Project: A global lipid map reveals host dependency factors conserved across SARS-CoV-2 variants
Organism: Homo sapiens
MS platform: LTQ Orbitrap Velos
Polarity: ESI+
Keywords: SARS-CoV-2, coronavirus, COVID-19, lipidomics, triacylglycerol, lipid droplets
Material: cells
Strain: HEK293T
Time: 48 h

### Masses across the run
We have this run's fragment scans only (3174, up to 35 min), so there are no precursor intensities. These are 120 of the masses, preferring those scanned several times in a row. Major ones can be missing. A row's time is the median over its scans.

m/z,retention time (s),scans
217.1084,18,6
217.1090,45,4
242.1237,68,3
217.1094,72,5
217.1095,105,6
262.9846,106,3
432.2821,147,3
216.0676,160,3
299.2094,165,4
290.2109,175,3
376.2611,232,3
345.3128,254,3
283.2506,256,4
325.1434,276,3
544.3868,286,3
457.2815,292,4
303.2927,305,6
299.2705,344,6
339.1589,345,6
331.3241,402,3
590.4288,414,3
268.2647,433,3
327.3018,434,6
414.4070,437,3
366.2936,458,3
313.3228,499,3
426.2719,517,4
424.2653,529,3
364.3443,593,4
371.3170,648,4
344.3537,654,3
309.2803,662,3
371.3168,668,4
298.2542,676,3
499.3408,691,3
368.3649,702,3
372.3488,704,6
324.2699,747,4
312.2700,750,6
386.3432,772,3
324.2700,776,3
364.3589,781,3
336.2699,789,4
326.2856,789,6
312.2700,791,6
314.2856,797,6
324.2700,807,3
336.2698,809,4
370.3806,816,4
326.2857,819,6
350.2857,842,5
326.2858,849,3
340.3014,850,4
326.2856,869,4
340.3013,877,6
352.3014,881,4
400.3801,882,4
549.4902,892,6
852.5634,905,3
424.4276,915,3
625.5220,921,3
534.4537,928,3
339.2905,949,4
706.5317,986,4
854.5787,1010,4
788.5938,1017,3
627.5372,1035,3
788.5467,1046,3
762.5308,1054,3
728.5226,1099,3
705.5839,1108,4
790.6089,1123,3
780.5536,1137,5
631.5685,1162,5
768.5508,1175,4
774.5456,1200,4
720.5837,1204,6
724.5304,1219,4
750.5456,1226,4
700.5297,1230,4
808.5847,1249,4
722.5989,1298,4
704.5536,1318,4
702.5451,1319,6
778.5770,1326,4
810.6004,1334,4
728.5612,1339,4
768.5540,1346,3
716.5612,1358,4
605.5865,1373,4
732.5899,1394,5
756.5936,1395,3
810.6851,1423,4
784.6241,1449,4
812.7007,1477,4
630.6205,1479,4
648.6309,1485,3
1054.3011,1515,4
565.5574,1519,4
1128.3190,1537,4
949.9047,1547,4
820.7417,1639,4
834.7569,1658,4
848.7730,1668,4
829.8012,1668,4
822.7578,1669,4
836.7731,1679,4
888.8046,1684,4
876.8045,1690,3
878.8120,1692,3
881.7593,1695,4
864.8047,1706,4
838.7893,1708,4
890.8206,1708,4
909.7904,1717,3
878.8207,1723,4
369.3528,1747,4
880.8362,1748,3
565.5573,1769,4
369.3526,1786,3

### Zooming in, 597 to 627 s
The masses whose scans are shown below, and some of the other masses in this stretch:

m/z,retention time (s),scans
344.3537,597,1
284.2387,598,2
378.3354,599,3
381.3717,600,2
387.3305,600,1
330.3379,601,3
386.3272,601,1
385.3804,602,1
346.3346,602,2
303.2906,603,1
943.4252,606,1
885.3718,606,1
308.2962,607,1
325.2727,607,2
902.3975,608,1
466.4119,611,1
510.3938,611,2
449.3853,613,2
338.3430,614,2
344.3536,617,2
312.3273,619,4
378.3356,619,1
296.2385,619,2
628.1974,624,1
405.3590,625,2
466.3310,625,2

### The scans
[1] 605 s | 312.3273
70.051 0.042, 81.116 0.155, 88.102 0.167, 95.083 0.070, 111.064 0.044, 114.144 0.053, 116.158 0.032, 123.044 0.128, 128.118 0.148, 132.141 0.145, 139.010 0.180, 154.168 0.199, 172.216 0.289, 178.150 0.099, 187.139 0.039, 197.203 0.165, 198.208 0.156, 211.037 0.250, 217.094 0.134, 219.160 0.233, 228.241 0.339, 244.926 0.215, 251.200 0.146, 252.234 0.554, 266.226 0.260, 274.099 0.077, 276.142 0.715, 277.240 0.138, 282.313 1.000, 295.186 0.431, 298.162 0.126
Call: Tentative composition C20H42NO+. This scan alone may not settle the call. Some main peaks are unassigned, so the spectrum may be mixed.

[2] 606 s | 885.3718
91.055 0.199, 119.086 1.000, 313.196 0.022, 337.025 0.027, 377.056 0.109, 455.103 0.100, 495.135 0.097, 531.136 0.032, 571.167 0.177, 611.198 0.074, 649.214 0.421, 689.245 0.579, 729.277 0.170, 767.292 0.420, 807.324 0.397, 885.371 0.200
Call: Tentatively CC(C)(c1ccccc1)c1ccc(OP2(=O)OCC3(CO2)COP(=O)(Oc2ccc(C(C)(C)c4ccccc4)cc2C(C)(C)c2ccccc2)OC3)c(C(C)(C)c2ccccc2)c1 (C53H58O8P2, [M+H]+). Confidence 0.70.
Peaks:
91.055 C7H7+
119.086 C9H11+
377.056 C14H19O8P2+
455.103 C20H25O8P2+
495.135 C23H29O8P2+
571.167 C29H33O8P2+
611.198 C32H37O8P2+
649.214 C35H39O8P2+
689.245 C38H43O8P2+ (C15H16 lost)
729.277 C41H47O8P2+ (C12H12 lost)
807.324 C47H53O8P2+ (C6H6 lost)
885.371 C53H59O8P2+ (precursor)
Structure candidates for C53H58O8P2 [M+H]+, most likely first:
CC(C)(c1ccccc1)c1ccc(OP2(=O)OCC3(CO2)COP(=O)(Oc2ccc(C(C)(C)c4ccccc4)cc2C(C)(C)c2ccccc2)OC3)c(C(C)(C)c2ccccc2)c1, p=0.70
not listed, p=0.30

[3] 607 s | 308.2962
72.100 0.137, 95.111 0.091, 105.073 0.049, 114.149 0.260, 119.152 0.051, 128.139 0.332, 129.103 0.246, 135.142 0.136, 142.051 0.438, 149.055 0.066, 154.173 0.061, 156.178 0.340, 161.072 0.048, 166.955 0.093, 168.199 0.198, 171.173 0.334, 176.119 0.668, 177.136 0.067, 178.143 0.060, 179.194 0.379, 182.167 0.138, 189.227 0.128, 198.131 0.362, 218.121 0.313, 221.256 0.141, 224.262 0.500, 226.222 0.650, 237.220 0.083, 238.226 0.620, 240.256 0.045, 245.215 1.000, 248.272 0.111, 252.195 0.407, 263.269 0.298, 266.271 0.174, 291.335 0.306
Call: Tentative composition C20H38NO+. Some main peaks are unassigned, so the spectrum may be mixed.

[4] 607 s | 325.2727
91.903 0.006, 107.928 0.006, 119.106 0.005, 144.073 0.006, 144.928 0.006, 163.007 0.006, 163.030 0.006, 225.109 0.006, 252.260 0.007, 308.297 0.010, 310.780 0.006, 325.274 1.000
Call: Tentative composition C18H38NaO3+. Another ion of the same compound would help confirm this.

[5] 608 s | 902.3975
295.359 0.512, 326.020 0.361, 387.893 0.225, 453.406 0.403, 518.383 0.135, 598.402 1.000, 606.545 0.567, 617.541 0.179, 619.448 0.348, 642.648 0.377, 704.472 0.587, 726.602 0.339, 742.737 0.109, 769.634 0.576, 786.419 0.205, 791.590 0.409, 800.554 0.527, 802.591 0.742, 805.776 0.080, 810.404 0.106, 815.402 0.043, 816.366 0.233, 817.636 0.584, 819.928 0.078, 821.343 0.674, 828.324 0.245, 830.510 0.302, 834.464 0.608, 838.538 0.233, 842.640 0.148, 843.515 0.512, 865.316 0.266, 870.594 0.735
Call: Tentative composition C53H62NO8P2+. Another ion of the same compound would help confirm this.

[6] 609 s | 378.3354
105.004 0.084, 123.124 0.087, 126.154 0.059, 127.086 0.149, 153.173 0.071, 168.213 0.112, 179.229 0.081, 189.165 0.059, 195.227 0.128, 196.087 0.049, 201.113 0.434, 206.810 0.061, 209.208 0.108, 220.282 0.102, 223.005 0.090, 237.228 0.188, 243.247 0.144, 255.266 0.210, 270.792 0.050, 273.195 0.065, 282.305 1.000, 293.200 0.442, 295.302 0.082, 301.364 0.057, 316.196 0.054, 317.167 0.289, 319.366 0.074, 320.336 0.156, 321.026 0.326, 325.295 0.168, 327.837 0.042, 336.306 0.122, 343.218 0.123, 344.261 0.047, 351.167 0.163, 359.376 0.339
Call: Tentative composition C22H45NNaO2+. Another ion of the same compound would help confirm this. Some main peaks are unassigned, so the spectrum may be mixed.

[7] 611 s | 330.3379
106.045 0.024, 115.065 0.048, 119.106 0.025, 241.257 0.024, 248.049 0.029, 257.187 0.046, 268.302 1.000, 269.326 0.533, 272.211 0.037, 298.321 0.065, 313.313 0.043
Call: The ion is C20H44NO2+.

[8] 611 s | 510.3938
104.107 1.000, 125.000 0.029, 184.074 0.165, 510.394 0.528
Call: Probably LPC O-18:0, C26H56NO6P, as [M+H]+. Confidence 0.75.
Peaks:
104.107 C5H14NO+
184.074 C5H15NO4P+
510.394 C26H57NO6P+ (precursor)

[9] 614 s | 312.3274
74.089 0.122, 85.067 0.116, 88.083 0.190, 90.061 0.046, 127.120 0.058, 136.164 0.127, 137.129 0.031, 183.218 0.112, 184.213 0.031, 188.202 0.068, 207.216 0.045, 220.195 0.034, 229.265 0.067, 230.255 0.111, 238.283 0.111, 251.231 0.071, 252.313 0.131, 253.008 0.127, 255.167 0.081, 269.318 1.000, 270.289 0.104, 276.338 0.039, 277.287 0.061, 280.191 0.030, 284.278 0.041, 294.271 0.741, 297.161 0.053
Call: Tentative composition C20H42NO+. This scan alone may not settle the call. Some main peaks are unassigned, so the spectrum may be mixed.

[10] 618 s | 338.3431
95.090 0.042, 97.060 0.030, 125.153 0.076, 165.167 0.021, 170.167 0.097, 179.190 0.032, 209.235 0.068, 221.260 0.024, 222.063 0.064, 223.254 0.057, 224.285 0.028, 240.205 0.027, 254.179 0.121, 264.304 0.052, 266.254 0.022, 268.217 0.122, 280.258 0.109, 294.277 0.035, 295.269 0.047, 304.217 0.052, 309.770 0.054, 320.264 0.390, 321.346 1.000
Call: Tentative composition C22H44NO+. This scan alone may not settle the call. Some main peaks are unassigned, so the spectrum may be mixed.

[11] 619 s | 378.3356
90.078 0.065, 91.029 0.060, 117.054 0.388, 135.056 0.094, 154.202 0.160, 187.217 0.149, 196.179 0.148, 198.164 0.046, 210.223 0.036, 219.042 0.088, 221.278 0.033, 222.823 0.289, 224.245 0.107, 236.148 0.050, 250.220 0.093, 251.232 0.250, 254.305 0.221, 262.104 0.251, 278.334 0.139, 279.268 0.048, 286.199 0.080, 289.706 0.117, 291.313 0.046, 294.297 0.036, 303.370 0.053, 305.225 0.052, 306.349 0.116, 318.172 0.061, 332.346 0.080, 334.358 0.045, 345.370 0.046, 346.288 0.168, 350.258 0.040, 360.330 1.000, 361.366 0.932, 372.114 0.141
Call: Tentative composition C22H45NNaO2+. Another ion of the same compound would help confirm this. Some main peaks are unassigned, so the spectrum may be mixed.

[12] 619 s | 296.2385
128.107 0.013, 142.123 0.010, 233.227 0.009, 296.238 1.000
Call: Tentative composition C21H30N+. This scan alone may not settle the call.

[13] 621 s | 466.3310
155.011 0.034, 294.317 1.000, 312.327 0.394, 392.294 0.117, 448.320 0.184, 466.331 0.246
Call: C23H49NO6P+; most likely C23H48NO6P as [M+H]+. No structure assigned. Confidence 0.98. Class: Glycerophospholipids.
Peaks:
294.317 C20H40N+ (C3H9O6P lost)
312.327 C20H42NO+ (C3H7O5P lost)
392.294 C20H43NO4P+ (C3H6O2 lost)
448.320 C23H47NO5P+ (H2O lost)
466.331 C23H49NO6P+ (precursor)

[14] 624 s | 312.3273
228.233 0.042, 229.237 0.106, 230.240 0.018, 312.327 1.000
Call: Tentative composition C20H42NO+. This scan alone may not settle the call.

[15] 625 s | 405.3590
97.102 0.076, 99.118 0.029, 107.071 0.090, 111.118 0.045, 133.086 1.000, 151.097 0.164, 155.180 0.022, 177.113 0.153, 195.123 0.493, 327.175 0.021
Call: C23H49O5+; most likely C23H48O5 as [M+H]+. No structure assigned. Confidence 0.99. Class: Organooxygen compounds.
Peaks:
97.102 C7H13+
107.071 C4H11O3+
111.118 C8H15+
151.097 C6H15O4+
195.123 C8H19O5+

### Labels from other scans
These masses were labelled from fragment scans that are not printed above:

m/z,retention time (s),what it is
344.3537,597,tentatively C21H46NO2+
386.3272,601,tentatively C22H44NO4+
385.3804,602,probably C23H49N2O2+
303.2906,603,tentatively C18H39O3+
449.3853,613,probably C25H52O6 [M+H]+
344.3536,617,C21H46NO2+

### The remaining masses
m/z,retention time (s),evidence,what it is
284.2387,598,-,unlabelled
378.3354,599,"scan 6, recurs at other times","tentatively C22H45NNaO2+ (the spectrum may be mixed) (perhaps background, or a peak's tail)"
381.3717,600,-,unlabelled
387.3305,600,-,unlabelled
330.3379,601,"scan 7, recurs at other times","probably C20H44NO2+ (perhaps background, or a peak's tail)"
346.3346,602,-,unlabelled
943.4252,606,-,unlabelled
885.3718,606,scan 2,"tentatively CC(C)(c1ccccc1)c1ccc(OP2(=O)OCC3(CO2)COP(=O)(Oc2ccc(C(C)(C)c4ccccc4)cc2C(C)(C)c2ccccc2)OC3)c(C(C)(C)c2ccccc2)c1, C53H58O8P2 [M+H]+, usually a lab contaminant"
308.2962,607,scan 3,tentatively C20H38NO+ (the spectrum may be mixed)
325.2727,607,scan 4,tentatively C18H38NaO3+
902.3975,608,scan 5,tentatively C53H62NO8P2+
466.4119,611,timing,probably [M+NH4]+ of the molecule that gives 449.3853 (C25H52O6)
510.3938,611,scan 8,"likely LPC O-18:0, C26H56NO6P [M+H]+"
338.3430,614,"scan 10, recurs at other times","tentatively C22H44NO+ (the spectrum may be mixed) (perhaps background, or a peak's tail)"
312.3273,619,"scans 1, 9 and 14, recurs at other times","tentatively C20H42NO+ (the spectrum may be mixed) (perhaps background, or a peak's tail)"
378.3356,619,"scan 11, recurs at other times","tentatively C22H45NNaO2+ (the spectrum may be mixed) (perhaps background, or a peak's tail)"
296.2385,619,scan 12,tentatively C21H30N+
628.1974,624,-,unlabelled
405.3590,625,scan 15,probably C23H48O5 [M+H]+
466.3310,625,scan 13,probably C23H48NO6P [M+H]+

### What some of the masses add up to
- At 613 s, 2 masses probably come from one molecule, C25H52O6: 449.3853 [M+H]+ and 466.4119 [M+NH4]+.